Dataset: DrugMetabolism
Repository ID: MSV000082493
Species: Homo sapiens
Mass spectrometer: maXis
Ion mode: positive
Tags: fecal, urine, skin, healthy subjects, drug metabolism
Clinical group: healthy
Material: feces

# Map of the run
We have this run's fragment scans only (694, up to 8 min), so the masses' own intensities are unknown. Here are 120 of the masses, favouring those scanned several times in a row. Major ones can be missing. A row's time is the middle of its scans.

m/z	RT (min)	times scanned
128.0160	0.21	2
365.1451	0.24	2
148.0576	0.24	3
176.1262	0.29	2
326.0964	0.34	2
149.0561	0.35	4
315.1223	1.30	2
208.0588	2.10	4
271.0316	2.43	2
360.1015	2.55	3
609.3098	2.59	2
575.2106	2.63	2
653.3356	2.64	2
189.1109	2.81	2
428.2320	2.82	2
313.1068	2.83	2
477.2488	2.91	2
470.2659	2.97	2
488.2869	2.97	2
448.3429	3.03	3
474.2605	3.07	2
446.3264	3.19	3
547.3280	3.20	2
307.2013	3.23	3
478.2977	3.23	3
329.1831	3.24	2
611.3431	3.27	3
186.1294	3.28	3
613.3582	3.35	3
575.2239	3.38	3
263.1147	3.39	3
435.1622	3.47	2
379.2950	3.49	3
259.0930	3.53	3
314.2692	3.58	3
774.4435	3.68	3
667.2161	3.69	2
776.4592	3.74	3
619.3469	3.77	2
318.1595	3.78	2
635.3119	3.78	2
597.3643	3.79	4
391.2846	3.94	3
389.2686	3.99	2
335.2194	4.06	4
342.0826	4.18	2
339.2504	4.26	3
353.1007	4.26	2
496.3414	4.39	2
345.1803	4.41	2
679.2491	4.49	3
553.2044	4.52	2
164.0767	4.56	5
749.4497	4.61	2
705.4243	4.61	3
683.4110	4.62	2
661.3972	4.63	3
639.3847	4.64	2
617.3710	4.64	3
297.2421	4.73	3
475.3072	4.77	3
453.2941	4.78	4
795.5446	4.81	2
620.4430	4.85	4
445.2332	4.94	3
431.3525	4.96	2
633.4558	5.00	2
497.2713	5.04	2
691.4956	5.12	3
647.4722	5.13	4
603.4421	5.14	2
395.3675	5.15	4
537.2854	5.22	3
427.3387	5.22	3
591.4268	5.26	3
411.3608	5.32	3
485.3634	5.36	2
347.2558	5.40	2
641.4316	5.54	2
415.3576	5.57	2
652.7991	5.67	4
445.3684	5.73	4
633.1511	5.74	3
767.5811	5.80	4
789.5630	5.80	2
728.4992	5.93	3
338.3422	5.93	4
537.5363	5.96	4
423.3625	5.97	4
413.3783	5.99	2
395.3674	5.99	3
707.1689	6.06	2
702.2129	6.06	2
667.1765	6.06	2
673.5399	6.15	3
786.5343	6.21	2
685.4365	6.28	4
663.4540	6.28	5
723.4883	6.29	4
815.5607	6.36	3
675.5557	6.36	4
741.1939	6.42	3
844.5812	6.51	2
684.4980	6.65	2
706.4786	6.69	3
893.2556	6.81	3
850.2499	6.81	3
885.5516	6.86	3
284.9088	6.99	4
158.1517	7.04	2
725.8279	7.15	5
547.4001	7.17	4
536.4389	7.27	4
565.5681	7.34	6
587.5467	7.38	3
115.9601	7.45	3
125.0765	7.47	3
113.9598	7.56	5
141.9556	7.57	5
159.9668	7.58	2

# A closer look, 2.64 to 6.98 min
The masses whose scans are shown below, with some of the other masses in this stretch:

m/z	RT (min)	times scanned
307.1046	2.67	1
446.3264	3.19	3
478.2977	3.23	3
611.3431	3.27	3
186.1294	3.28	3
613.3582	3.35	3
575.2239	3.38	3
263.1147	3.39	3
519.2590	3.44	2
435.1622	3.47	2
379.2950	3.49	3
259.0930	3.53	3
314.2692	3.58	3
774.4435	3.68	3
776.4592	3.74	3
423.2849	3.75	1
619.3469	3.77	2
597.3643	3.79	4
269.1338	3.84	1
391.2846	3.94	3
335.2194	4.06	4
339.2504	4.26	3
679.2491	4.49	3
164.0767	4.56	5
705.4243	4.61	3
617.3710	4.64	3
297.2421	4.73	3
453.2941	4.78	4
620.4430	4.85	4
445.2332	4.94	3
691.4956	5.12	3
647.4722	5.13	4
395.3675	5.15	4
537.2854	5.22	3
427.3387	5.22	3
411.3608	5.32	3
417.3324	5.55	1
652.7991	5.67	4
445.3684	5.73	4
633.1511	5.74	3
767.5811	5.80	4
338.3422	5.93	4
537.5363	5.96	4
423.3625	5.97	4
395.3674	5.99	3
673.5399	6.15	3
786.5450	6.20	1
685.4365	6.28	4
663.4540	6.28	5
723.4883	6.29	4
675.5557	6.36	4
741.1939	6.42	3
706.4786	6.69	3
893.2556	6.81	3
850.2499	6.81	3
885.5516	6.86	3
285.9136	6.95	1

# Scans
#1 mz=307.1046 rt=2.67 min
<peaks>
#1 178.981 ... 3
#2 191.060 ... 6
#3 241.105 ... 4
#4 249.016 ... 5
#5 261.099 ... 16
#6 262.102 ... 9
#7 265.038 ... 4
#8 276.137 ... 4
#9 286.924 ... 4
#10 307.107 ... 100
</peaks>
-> Tentative composition C18H15N2O3+. This scan alone may not settle the call.

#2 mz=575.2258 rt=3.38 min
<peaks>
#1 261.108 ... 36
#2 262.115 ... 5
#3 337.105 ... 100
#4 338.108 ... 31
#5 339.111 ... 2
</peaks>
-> Tentative composition C31H36NaO9+. Estimated probability 0.60.
Peak assignments:
  261.108 = C13H18NaO4+

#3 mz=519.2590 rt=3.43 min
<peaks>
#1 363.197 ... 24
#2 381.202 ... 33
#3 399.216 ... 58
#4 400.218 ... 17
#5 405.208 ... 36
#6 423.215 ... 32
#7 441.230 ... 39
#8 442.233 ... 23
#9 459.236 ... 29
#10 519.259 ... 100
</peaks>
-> Tentative composition C28H39O9+. Estimated probability 0.80.
Ranked candidates for C28H38O9 [M+H]+:
  0.07 CC(=O)OC1CC(=O)OC(C)(C)C2CC(O)C3(C)C4C(=O)CC(c5ccoc5)C4(C)C(O)C(O)C3C12C
  0.03 C=C1CC2C3(C)C(O)CC(=O)C(C)(C)C3CC(OC(C)=O)C2(C)C2C(=O)OC(C)(C(=O)OC)C(=O)C12C
  0.90 something else
Peak assignments:
  519.259 = C28H39O9+ (precursor)
  459.236 = C26H35O7+ (loss of C2H4O2)
  441.230 = C26H33O6+ (loss of C2H6O3)
  423.215 = C26H31O5+
  399.216 = C24H31O5+
  381.202 = C24H29O4+
  363.197 = C17H31O8+

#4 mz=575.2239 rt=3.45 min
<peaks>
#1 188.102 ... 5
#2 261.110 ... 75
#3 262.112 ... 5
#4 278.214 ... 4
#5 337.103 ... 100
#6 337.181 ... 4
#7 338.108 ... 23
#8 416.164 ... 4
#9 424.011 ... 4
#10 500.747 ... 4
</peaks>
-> Tentative composition C31H36NaO9+. Estimated probability 0.60.
Peak assignments:
  337.181 = C22H25O3+

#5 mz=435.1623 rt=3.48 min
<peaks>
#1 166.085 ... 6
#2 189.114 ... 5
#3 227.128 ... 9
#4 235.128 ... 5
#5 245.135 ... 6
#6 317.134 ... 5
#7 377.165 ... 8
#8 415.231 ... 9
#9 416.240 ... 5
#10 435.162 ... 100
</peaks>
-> Tentative composition C20H28NaO9+. This scan alone may not settle the call.

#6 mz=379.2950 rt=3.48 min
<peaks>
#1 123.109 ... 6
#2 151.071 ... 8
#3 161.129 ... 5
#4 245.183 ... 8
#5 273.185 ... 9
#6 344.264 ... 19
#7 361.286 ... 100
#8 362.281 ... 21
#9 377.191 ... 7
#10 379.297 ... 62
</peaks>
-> C22H39N2O3+; most likely C22H38N2O3 as [M+H]+. No structure assigned. This scan alone may not settle the call. Estimated probability 0.75.
Peak assignments:
  379.297 = C22H39N2O3+ (precursor)
  361.286 = C22H37N2O2+ (loss of H2O)
  245.183 = C12H25N2O3+
  161.129 = C7H17N2O2+

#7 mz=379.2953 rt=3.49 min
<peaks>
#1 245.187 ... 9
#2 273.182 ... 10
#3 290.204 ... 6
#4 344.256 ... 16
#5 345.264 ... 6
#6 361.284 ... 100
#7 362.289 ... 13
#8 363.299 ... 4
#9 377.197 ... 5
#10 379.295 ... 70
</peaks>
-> C22H39N2O3+; most likely C22H38N2O3 as [M+H]+. No structure assigned. Estimated probability 0.83.
Peak assignments:
  379.295 = C22H39N2O3+ (precursor)
  361.284 = C22H37N2O2+ (loss of H2O)
  344.256 = C22H34NO2+ (loss of H2O + NH3)

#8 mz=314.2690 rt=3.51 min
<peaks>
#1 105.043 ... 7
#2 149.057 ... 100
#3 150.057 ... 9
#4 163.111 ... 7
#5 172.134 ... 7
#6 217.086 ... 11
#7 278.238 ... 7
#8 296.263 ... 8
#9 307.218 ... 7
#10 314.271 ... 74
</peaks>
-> Tentative composition C18H36NO3+. Much of the strong signal is not assigned to this ion.

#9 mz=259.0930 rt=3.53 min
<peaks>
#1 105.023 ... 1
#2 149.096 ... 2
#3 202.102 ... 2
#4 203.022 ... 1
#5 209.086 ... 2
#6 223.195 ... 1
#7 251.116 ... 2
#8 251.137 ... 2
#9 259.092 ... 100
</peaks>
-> Tentative composition C13H16NaO4+. This scan alone may not settle the call.

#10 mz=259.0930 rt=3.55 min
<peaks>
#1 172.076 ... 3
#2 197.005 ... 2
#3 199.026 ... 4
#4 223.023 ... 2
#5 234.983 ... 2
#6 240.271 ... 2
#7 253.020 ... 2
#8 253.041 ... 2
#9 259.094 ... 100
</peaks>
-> Tentative composition C13H16NaO4+. This scan alone may not settle the call.

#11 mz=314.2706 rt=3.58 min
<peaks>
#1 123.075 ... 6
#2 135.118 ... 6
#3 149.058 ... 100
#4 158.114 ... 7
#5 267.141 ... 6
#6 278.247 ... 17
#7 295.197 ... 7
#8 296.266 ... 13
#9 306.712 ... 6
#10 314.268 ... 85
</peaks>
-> The ion is C18H36NO3+. This scan alone may not settle the call.

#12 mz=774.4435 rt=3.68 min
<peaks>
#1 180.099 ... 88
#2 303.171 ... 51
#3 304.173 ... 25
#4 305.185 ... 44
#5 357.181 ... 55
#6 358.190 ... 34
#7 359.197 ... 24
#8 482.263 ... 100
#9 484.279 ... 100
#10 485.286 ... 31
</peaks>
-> Tentative composition C43H60N5O8+. Estimated probability 0.60.
Peak assignments:
  305.185 = C17H25N2O3+

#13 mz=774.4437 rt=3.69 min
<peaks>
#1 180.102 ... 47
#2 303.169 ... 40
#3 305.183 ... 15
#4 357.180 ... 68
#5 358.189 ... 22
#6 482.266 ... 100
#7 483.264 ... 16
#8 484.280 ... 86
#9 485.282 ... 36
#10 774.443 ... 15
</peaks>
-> Tentative composition C43H60N5O8+. Estimated probability 0.60.
Peak assignments:
  774.443 = C43H60N5O8+ (precursor)
  303.169 = C17H23N2O3+
  180.102 = C10H14NO2+

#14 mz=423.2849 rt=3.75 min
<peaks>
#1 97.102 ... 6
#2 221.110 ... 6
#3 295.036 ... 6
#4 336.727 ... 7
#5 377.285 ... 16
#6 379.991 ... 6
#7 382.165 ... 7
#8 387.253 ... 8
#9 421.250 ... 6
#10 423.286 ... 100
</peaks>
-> Tentative composition C20H43N2O5S+. This scan alone may not settle the call.

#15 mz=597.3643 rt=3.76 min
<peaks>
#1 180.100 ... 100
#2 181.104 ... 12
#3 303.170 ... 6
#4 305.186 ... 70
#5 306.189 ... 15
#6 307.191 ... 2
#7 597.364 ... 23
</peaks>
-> Likely Stercobilinogen, CCC1C(=O)NC(Cc2[nH]c(Cc3[nH]c(CC4NC(=O)C(C)C4CC)c(C)c3CCC(=O)O)c(CCC(=O)O)c2C)C1C (C33H48N4O6, [M+H]+). Estimated probability 0.72. Class: Tetrapyrroles and derivatives.
Ranked candidates for C33H48N4O6 [M+H]+:
  0.72 Stercobilinogen, CCC1C(=O)NC(Cc2[nH]c(Cc3[nH]c(CC4NC(=O)C(C)C4CC)c(C)c3CCC(=O)O)c(CCC(=O)O)c2C)C1C
  0.28 something else
Peak assignments:
  597.364 = C33H49N4O6+ (precursor)
  303.170 = C17H23N2O3+
  180.100 = C10H14NO2+

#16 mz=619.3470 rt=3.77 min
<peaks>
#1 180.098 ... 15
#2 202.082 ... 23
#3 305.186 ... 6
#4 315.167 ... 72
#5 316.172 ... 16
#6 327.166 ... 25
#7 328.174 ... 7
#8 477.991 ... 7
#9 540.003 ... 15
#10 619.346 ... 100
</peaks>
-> Elutes with scan 15, and together they fit one molecule, C33H48N4O6, as [M+H]+ there and [M+Na]+ here. Tentatively Stercobilinogen, CCC1C(=O)NC(Cc2[nH]c(Cc3[nH]c(CC4NC(=O)C(C)C4CC)c(C)c3CCC(=O)O)c(CCC(=O)O)c2C)C1C (C33H48N4O6, [M+Na]+). Estimated probability 0.70.
Ranked candidates for C33H48N4O6 [M+Na]+:
  0.70 Stercobilinogen, CCC1C(=O)NC(Cc2[nH]c(Cc3[nH]c(CC4NC(=O)C(C)C4CC)c(C)c3CCC(=O)O)c(CCC(=O)O)c2C)C1C
  0.30 something else

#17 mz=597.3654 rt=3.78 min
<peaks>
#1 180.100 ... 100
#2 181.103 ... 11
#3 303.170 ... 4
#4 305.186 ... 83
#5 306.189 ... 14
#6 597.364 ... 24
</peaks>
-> Likely Stercobilinogen, CCC1C(=O)NC(Cc2[nH]c(Cc3[nH]c(CC4NC(=O)C(C)C4CC)c(C)c3CCC(=O)O)c(CCC(=O)O)c2C)C1C (C33H48N4O6, [M+H]+). Estimated probability 0.72. Class: Tetrapyrroles and derivatives.
Ranked candidates for C33H48N4O6 [M+H]+:
  0.72 Stercobilinogen, CCC1C(=O)NC(Cc2[nH]c(Cc3[nH]c(CC4NC(=O)C(C)C4CC)c(C)c3CCC(=O)O)c(CCC(=O)O)c2C)C1C
  0.28 something else
Peak assignments:
  597.364 = C33H49N4O6+ (precursor)
  180.100 = C10H14NO2+

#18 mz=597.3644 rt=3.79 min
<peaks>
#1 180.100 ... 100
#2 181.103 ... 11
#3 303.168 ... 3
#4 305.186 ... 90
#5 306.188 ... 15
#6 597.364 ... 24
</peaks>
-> Likely Stercobilinogen, CCC1C(=O)NC(Cc2[nH]c(Cc3[nH]c(CC4NC(=O)C(C)C4CC)c(C)c3CCC(=O)O)c(CCC(=O)O)c2C)C1C (C33H48N4O6, [M+H]+). Estimated probability 0.72. Class: Tetrapyrroles and derivatives.
Ranked candidates for C33H48N4O6 [M+H]+:
  0.72 Stercobilinogen, CCC1C(=O)NC(Cc2[nH]c(Cc3[nH]c(CC4NC(=O)C(C)C4CC)c(C)c3CCC(=O)O)c(CCC(=O)O)c2C)C1C
  0.28 something else
Peak assignments:
  597.364 = C33H49N4O6+ (precursor)
  180.100 = C10H14NO2+

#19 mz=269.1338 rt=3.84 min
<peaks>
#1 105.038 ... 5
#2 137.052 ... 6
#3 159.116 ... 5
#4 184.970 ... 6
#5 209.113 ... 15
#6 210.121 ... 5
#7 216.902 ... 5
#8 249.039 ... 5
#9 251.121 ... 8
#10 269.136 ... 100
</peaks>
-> The ion is C12H22NaO5+. Another ion of the same compound would help confirm this.

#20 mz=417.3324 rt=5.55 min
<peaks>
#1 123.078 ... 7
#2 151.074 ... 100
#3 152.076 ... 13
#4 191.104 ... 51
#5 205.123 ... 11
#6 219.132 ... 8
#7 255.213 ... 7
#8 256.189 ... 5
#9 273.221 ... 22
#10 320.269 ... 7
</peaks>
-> Formula candidates: C22H45N2O5+, score 0.28. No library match.

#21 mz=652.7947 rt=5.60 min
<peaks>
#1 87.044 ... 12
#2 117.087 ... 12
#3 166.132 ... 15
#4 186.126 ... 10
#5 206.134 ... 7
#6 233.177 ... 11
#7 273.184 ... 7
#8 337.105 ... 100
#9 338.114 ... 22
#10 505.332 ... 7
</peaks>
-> By mass alone: 87.044 C4H7O2+. No confident formula. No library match.

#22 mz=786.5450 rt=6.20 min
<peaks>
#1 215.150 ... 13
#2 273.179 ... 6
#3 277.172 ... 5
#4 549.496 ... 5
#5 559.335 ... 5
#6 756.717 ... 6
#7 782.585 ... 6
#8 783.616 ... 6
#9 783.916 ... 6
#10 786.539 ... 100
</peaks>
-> Tentative composition C46H77NO7P+. Another ion of the same compound would help confirm this.

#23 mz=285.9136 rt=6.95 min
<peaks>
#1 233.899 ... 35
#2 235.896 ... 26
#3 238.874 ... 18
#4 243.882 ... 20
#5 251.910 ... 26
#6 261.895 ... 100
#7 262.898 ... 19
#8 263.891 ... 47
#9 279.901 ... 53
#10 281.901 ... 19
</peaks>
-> Likely inorganic or metal-containing ion. Estimated probability 0.80.

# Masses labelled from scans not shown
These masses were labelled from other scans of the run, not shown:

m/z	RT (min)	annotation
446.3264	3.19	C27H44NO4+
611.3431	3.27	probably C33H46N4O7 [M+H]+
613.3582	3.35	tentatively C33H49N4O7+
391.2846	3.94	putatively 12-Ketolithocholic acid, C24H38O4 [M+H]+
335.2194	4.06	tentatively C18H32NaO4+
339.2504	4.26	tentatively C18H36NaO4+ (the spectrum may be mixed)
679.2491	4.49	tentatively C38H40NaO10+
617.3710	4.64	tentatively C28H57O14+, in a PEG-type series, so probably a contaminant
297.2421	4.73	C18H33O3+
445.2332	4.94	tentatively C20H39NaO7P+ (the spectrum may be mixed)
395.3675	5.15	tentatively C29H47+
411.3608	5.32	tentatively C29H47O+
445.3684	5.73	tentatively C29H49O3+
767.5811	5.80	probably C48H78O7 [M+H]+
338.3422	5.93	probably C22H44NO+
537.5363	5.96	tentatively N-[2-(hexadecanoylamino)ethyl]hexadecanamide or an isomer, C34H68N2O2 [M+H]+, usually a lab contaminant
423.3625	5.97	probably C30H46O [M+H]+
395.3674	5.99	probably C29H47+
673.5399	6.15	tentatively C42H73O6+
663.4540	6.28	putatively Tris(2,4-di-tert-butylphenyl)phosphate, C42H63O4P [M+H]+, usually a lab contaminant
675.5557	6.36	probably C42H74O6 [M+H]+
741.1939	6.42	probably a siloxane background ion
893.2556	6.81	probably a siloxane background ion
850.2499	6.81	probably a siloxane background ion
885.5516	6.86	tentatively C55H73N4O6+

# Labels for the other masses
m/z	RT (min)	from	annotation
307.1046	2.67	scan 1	tentatively C18H15N2O3+
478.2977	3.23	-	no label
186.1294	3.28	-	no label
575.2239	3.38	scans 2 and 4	tentatively C31H36NaO9+
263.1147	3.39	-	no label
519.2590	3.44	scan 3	tentatively C28H39O9+
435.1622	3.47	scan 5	tentatively C20H28NaO9+
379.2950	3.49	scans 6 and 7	probably C22H38N2O3 [M+H]+
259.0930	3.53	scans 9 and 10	tentatively C13H16NaO4+
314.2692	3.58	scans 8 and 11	tentatively C18H36NO3+ (the spectrum may be mixed)
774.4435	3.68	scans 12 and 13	tentatively C43H60N5O8+
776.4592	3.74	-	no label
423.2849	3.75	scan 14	tentatively C20H43N2O5S+
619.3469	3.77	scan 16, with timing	probably [M+Na]+ of the molecule that gives 597.3643 (likely Stercobilinogen)
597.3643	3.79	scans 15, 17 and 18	likely Stercobilinogen, C33H48N4O6 [M+H]+
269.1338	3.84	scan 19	probably C12H22NaO5+
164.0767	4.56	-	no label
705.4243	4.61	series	probably a PEG-type polymer or detergent, one of a series 44.026 Da apart in neutral mass
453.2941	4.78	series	probably a PEG-type polymer or detergent, one of a series 44.026 Da apart in neutral mass
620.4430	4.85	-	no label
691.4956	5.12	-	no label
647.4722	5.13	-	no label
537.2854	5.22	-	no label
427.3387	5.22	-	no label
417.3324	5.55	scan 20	no label
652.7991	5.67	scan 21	no label
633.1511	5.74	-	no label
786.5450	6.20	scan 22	tentatively C46H77NO7P+
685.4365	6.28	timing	probably [M+Na]+ of the molecule that gives 663.4540 (putatively Tris(2,4-di-tert-butylphenyl)phosphate), usually a lab contaminant
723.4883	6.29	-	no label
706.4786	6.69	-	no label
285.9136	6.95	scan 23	probably an inorganic or metal-containing ion

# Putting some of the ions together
- At 3.79 min, 2 masses probably come from one molecule, likely Stercobilinogen (C33H48N4O6): 597.3643 [M+H]+ and 619.3469 [M+Na]+.
- At 6.28 min, 2 masses probably come from one molecule, putatively Tris(2,4-di-tert-butylphenyl)phosphate (C42H63O4P), usually a lab contaminant: 663.4540 [M+H]+ and 685.4365 [M+Na]+.